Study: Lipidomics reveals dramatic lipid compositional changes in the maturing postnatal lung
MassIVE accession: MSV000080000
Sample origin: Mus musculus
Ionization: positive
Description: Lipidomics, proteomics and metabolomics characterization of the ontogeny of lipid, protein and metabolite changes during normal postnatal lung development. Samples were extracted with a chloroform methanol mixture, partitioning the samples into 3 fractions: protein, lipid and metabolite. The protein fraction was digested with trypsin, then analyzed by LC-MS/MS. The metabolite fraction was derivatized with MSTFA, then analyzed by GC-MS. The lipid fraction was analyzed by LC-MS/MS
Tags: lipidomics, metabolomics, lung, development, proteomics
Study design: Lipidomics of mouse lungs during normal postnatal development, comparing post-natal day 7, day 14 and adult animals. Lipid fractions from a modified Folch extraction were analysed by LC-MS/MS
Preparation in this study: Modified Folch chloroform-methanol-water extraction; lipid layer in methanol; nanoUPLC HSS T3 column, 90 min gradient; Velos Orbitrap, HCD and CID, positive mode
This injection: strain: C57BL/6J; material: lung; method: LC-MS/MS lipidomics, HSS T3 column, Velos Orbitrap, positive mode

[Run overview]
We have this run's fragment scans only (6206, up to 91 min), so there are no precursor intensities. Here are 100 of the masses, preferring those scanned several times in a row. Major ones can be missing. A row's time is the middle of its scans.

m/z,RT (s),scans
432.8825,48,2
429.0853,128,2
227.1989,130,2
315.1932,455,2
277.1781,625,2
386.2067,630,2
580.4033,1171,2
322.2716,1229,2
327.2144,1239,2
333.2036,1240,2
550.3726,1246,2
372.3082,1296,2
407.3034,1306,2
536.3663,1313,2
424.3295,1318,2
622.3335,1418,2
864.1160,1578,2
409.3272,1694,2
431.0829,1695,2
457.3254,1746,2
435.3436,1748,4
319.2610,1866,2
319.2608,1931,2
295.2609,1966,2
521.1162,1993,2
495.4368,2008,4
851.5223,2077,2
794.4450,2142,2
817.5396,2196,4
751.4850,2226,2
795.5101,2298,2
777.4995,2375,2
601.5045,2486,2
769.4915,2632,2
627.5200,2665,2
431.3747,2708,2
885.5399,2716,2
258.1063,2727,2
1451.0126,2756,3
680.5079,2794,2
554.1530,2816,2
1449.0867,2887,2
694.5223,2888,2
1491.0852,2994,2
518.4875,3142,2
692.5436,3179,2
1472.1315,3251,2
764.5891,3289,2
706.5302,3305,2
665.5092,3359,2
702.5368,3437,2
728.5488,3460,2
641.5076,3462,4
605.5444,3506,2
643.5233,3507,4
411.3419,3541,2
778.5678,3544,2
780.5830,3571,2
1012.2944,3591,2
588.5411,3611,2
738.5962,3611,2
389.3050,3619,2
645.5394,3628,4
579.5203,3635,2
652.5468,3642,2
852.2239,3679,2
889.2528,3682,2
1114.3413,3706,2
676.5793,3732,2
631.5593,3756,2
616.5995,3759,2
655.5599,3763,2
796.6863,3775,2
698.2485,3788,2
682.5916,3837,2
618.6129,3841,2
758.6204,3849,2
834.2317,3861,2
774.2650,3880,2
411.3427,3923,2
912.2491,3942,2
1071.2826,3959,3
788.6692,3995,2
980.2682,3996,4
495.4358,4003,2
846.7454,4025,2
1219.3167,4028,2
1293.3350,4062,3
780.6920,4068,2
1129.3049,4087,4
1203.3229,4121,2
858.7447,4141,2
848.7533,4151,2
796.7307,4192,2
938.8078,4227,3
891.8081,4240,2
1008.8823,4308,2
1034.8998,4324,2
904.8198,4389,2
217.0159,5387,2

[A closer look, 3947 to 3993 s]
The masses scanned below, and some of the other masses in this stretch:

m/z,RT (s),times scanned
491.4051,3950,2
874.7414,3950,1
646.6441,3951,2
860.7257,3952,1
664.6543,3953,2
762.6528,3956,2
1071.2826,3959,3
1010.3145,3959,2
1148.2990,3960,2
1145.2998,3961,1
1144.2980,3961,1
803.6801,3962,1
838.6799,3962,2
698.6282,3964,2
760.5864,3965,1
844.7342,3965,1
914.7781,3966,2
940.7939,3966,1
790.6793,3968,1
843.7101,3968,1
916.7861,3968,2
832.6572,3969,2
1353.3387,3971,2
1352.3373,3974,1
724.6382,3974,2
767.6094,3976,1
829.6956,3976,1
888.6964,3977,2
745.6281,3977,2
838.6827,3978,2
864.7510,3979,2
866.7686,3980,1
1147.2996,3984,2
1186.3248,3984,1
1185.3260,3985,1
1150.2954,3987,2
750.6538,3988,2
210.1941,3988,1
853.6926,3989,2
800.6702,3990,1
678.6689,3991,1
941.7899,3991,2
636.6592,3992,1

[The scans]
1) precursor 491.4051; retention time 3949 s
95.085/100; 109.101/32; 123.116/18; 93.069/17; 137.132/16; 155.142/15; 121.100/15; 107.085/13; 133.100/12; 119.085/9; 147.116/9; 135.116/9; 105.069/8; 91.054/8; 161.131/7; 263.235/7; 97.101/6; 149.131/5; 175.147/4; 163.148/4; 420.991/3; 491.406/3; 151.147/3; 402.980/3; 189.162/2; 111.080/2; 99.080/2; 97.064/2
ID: Ion C31H55O4+, likely [M+H-H2O]+ of C31H56O5; structure open. Confidence 0.92. Class: Glycerolipids.
Peaks: 491.406: C31H55O4+ (precursor); 263.235: C18H31O+; 161.131: C12H17+; 155.142: C10H19O+; 149.131: C11H17+; 147.116: C11H15+; 137.132: C10H17+; 135.116: C10H15+; 133.100: C10H13+; 123.116: C9H15+; 121.100: C9H13+; 119.085: C9H11+; 109.101: C8H13+; 107.085: C8H11+; 105.069: C8H9+; 97.101: C7H13+; 95.085: C7H11+; 93.069: C7H9+; 91.054: C7H7+

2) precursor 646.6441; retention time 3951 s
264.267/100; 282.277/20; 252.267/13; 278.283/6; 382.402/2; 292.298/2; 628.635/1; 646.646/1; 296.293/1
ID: The ion is C43H84NO2+. Confidence 1.00. Class: Sphingolipids.
Peaks: 646.646: C43H84NO2+ (precursor); 282.277: C18H36NO+; 278.283: C19H36N+; 264.267: C18H34N+; 252.267: C17H34N+

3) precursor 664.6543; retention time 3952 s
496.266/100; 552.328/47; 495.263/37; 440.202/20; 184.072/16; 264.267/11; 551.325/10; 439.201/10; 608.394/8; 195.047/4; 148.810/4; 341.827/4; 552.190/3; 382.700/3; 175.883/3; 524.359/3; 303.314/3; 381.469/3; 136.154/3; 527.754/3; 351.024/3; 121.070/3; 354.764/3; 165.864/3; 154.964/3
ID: Ion formula probably C43H86NO3+. Some main peaks are unassigned, so the spectrum may be mixed.

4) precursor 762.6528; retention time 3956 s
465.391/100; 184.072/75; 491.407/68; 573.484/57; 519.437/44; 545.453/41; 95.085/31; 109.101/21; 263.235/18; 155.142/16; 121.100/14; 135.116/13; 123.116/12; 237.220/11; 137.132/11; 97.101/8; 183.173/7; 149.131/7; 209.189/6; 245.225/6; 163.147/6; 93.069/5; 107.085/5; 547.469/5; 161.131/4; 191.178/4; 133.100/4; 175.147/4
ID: triacylglycerol; TG 44:3; C47H84O6; [M+NH4]+.
Peaks: 573.484: C37H65O4+; 547.469: C35H63O4+; 545.453: C35H61O4+; 519.437: C33H59O4+; 491.407: C31H55O4+; 465.391: C29H53O4+; 263.235: C18H31O+; 245.225: C18H29+; 237.220: C16H29O+; 209.189: C14H25O+; 183.173: C12H23O+; 163.147: C12H19+; 161.131: C12H17+; 155.142: C10H19O+; 149.131: C11H17+; 137.132: C10H17+; 135.116: C10H15+; 123.116: C9H15+; 121.100: C9H13+; 109.101: C8H13+; 107.085: C8H11+; 97.101: C7H13+; 95.085: C7H11+; 93.069: C7H9+

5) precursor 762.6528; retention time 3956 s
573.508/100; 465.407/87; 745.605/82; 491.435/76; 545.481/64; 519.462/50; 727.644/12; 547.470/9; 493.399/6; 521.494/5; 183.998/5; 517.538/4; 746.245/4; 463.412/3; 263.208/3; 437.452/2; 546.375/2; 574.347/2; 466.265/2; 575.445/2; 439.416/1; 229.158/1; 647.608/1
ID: The ion is C47H88NO6+. A better scan would help confirm this.

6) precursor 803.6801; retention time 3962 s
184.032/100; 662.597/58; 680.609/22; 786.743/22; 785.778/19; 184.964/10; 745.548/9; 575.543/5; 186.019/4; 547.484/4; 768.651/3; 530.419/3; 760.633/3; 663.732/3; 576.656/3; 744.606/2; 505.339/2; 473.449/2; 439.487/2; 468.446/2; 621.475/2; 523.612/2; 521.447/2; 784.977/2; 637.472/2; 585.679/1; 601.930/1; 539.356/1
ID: Ion formula probably C49H91N2O6+. This ion alone may not settle the call.

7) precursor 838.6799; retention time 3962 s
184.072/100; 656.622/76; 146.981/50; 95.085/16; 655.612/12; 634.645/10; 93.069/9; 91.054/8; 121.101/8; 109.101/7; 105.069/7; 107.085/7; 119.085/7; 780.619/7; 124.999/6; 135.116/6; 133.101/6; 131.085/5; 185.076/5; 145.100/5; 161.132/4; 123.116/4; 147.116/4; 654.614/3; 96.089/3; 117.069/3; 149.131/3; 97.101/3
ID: By mass alone: 135.116 C10H15+, 133.101 C10H13+, 131.085 C10H11+, 121.101 C9H13+, 119.085 C9H11+, 109.101 C8H13+, 107.085 C8H11+, 105.069 C8H9+, 95.085 C7H11+, 93.069 C7H9+, 91.054 C7H7+. Formula: undetermined. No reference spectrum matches.

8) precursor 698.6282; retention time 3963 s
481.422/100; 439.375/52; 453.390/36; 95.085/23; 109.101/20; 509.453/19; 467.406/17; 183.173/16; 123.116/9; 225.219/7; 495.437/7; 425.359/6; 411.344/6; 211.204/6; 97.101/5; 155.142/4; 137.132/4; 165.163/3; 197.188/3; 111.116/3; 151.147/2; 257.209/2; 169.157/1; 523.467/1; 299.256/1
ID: Ion formula probably C42H84NO6+.
Peaks: 509.453: C32H61O4+; 495.437: C31H59O4+; 481.422: C30H57O4+; 467.406: C29H55O4+; 453.390: C28H53O4+; 439.375: C27H51O4+; 425.359: C26H49O4+; 411.344: C25H47O4+; 225.219: C15H29O+; 211.204: C14H27O+; 183.173: C12H23O+; 155.142: C10H19O+; 123.116: C9H15+; 109.101: C8H13+; 97.101: C7H13+; 95.085: C7H11+

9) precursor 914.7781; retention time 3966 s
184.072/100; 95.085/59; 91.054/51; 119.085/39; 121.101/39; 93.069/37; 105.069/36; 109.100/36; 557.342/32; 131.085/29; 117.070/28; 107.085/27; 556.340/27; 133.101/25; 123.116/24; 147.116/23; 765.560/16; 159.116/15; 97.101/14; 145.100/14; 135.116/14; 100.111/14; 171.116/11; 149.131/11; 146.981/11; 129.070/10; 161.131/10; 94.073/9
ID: By mass alone: 171.116 C13H15+, 161.131 C12H17+, 159.116 C12H15+, 149.131 C11H17+, 147.116 C11H15+, 145.100 C11H13+, 135.116 C10H15+, 133.101 C10H13+, 131.085 C10H11+, 129.070 C10H9+, 123.116 C9H15+, 121.101 C9H13+, 119.085 C9H11+, 117.070 C9H9+, 109.100 C8H13+, 107.085 C8H11+, 105.069 C8H9+, 100.111 C6H14N+, 97.101 C7H13+, 95.085 C7H11+, 93.069 C7H9+, 91.054 C7H7+. Formula: undetermined. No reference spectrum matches.

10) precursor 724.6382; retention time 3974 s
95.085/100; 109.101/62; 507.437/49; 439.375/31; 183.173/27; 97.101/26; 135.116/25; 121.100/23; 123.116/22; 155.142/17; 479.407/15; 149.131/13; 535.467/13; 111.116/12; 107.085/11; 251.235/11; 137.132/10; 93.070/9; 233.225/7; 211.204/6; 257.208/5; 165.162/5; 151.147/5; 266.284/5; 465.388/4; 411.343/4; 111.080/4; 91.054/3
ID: [M+NH4]+ of TG 41:1, C44H82O6 (rule-based lipid annotation).
Peaks: 535.467: C34H63O4+; 507.437: C32H59O4+; 479.407: C30H55O4+; 439.375: C27H51O4+; 411.343: C25H47O4+; 266.284: C18H36N+; 257.208: C15H29O3+; 251.235: C17H31O+; 233.225: C17H29+; 211.204: C14H27O+; 183.173: C12H23O+; 165.162: C12H21+; 155.142: C10H19O+; 151.147: C11H19+; 149.131: C11H17+; 137.132: C10H17+; 135.116: C10H15+; 123.116: C9H15+; 121.100: C9H13+; 111.116: C8H15+; 109.101: C8H13+; 107.085: C8H11+; 97.101: C7H13+; 95.085: C7H11+; 93.070: C7H9+

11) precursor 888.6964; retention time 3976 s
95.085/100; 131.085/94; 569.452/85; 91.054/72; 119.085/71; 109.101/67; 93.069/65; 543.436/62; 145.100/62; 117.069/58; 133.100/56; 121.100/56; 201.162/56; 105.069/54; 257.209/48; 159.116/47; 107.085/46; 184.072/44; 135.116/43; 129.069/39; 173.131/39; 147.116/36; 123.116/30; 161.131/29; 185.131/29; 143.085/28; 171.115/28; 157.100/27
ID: Level 3: TG 54:10 | C57H90O6 | [M+NH4]+.
Peaks: 569.452: C37H61O4+; 543.436: C35H59O4+; 257.209: C15H29O3+; 201.162: C15H21+; 185.131: C14H17+; 173.131: C13H17+; 171.115: C13H15+; 161.131: C12H17+; 159.116: C12H15+; 157.100: C12H13+; 147.116: C11H15+; 145.100: C11H13+; 143.085: C11H11+; 135.116: C10H15+; 133.100: C10H13+; 131.085: C10H11+; 129.069: C10H9+; 123.116: C9H15+; 121.100: C9H13+; 119.085: C9H11+; 117.069: C9H9+; 109.101: C8H13+; 107.085: C8H11+; 105.069: C8H9+; 95.085: C7H11+; 93.069: C7H9+; 91.054: C7H7+

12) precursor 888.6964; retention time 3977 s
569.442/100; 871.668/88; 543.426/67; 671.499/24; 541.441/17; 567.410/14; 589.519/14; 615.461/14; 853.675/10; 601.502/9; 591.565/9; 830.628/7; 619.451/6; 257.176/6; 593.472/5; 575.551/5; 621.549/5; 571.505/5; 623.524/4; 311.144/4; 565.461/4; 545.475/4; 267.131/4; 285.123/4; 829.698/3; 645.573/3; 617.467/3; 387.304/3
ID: The ion is C57H94NO6+. Confidence 0.97. Class: Glycerolipids. A better scan would help confirm this.
Peaks: 830.628: C53H84NO6+; 671.499: C45H67O4+; 593.472: C36H65O6+; 591.565: C39H75O3+; 575.551: C42H71+; 571.505: C38H67O3+; 569.442: C36H59NO4+•; 543.426: C34H57NO4+•; 541.441: C32H61O6+

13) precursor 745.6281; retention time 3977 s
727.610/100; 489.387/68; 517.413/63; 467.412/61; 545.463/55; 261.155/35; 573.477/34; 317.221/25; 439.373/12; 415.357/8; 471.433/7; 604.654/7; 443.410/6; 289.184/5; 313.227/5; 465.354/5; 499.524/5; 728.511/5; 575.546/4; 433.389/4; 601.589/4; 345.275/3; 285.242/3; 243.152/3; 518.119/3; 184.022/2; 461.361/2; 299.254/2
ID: The ion is C47H85O6+. A better scan would help confirm this. Some main peaks are unassigned, so the spectrum may be mixed.

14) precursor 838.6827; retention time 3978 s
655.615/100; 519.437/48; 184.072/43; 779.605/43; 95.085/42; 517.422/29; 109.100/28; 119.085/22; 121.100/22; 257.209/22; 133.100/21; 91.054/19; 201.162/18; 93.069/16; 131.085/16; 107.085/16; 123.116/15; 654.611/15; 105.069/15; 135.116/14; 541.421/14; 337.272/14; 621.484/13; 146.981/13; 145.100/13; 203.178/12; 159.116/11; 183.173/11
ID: Formula only (level 4): ion C53H92NO6+; adduct uncertain.
Peaks: 655.615: C48H79+; 621.484: C41H65O4+; 541.421: C35H57O4+; 519.437: C33H59O4+; 517.422: C33H57O4+; 337.272: C21H37O3+; 257.209: C15H29O3+; 203.178: C15H23+; 201.162: C15H21+; 183.173: C12H23O+; 159.116: C12H15+; 145.100: C11H13+; 135.116: C10H15+; 133.100: C10H13+; 131.085: C10H11+; 123.116: C9H15+; 121.100: C9H13+; 119.085: C9H11+; 109.100: C8H13+; 107.085: C8H11+; 105.069: C8H9+; 95.085: C7H11+; 93.069: C7H9+; 91.054: C7H7+

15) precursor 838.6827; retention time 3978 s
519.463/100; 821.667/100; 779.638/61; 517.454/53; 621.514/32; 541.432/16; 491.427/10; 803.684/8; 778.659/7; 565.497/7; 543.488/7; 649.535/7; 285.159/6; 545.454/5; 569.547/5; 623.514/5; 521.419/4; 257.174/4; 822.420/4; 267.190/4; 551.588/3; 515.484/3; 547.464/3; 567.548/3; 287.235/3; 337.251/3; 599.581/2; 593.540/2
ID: Ion formula probably C53H92NO6+. Confidence 0.68.
Peaks: 779.638: C50H85NO5+•; 649.535: C40H73O6+; 569.547: C36H73O4+; 565.497: C39H65O2+; 545.454: C35H61O4+; 543.488: C40H63+; 519.463: C33H61NO3+•; 491.427: C28H59O6+

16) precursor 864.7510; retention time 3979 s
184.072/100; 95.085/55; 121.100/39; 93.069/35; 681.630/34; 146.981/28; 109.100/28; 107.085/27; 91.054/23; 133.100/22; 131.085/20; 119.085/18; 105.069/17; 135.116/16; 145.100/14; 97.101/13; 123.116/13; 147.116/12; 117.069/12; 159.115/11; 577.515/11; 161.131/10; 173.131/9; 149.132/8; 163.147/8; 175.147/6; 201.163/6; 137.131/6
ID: By mass alone: 173.131 C13H17+, 163.147 C12H19+, 161.131 C12H17+, 159.115 C12H15+, 149.132 C11H17+, 147.116 C11H15+, 145.100 C11H13+, 137.131 C10H17+, 135.116 C10H15+, 133.100 C10H13+, 131.085 C10H11+, 123.116 C9H15+, 121.100 C9H13+, 119.085 C9H11+, 117.069 C9H9+, 109.100 C8H13+, 107.085 C8H11+, 105.069 C8H9+, 97.101 C7H13+, 95.085 C7H11+, 93.069 C7H9+, 91.054 C7H7+. Formula: undetermined. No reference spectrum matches.

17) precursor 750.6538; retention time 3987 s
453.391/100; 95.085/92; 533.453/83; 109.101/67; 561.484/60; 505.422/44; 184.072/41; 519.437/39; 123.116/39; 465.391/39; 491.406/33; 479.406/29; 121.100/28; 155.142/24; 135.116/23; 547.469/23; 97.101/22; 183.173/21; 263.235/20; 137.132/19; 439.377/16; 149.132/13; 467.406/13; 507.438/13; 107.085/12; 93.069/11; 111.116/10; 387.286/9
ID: triacylglycerol; TG 43:2; C46H84O6; [M+NH4]+.
Peaks: 561.484: C36H65O4+; 547.469: C35H63O4+; 533.453: C34H61O4+; 519.437: C33H59O4+; 507.438: C32H59O4+; 505.422: C32H57O4+; 491.406: C31H55O4+; 479.406: C30H55O4+; 467.406: C29H55O4+; 465.391: C29H53O4+; 453.391: C28H53O4+; 439.377: C27H51O4+; 387.286: C25H39O3+; 263.235: C18H31O+; 183.173: C12H23O+; 155.142: C10H19O+; 149.132: C11H17+; 137.132: C10H17+; 135.116: C10H15+; 123.116: C9H15+; 121.100: C9H13+; 111.116: C8H15+; 109.101: C8H13+; 107.085: C8H11+; 97.101: C7H13+; 95.085: C7H11+; 93.069: C7H9+

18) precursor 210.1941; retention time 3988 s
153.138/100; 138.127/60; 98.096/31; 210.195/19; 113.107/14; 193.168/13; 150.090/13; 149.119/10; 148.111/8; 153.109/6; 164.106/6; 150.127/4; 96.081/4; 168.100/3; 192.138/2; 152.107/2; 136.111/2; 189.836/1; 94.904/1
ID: Ion C12H24N3+, likely [M+H]+ of C12H23N3; structure open. Confidence 0.85.
Peaks: 210.195: C12H24N3+ (precursor); 193.168: C12H21N2+; 153.138: C9H17N2+; 138.127: C9H16N+; 113.107: C6H13N2+; 98.096: C6H12N+

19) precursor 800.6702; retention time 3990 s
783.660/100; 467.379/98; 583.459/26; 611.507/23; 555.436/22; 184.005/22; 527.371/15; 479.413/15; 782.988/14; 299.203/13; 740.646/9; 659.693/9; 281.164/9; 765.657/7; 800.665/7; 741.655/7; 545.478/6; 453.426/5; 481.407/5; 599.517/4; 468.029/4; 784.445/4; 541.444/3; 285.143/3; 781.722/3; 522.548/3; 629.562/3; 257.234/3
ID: Ion formula probably C50H90NO6+.

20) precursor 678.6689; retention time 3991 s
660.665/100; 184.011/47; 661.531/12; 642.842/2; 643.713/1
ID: Ion formula probably C44H88NO3+.

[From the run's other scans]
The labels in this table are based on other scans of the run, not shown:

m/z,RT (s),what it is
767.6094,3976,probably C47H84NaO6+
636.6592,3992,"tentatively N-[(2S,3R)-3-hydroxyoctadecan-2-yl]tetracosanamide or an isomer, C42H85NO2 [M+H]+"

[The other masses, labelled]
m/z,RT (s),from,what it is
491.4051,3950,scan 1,probably C31H56O5 [M+H-H2O]+
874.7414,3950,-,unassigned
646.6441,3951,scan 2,C43H84NO2+
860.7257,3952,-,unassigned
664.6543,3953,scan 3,tentatively C43H86NO3+ (the spectrum may be mixed)
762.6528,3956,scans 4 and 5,"TG 44:3, C47H84O6 [M+NH4]+"
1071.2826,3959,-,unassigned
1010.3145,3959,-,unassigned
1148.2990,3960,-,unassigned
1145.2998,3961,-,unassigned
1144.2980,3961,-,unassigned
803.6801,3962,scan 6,tentatively C49H91N2O6+
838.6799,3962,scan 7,unassigned
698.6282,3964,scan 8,tentatively C42H84NO6+
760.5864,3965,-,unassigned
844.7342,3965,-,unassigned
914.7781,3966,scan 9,unassigned
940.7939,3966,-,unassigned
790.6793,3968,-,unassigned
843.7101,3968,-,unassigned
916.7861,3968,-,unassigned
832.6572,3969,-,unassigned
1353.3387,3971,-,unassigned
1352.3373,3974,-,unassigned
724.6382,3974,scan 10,"TG 41:1, C44H82O6 [M+NH4]+"
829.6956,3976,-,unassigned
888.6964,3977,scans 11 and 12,"TG 54:10, C57H90O6 [M+NH4]+"
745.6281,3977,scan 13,probably C47H85O6+ (the spectrum may be mixed)
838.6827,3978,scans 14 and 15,C53H92NO6+
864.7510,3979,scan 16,unassigned
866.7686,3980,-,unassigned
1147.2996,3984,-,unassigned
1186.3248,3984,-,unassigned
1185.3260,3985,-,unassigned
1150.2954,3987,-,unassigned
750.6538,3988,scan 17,"TG 43:2, C46H84O6 [M+NH4]+"
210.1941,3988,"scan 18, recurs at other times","probably C12H23N3 [M+H]+ (perhaps background, or a peak's tail)"
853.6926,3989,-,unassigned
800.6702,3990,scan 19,tentatively C50H90NO6+
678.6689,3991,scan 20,tentatively C44H88NO3+
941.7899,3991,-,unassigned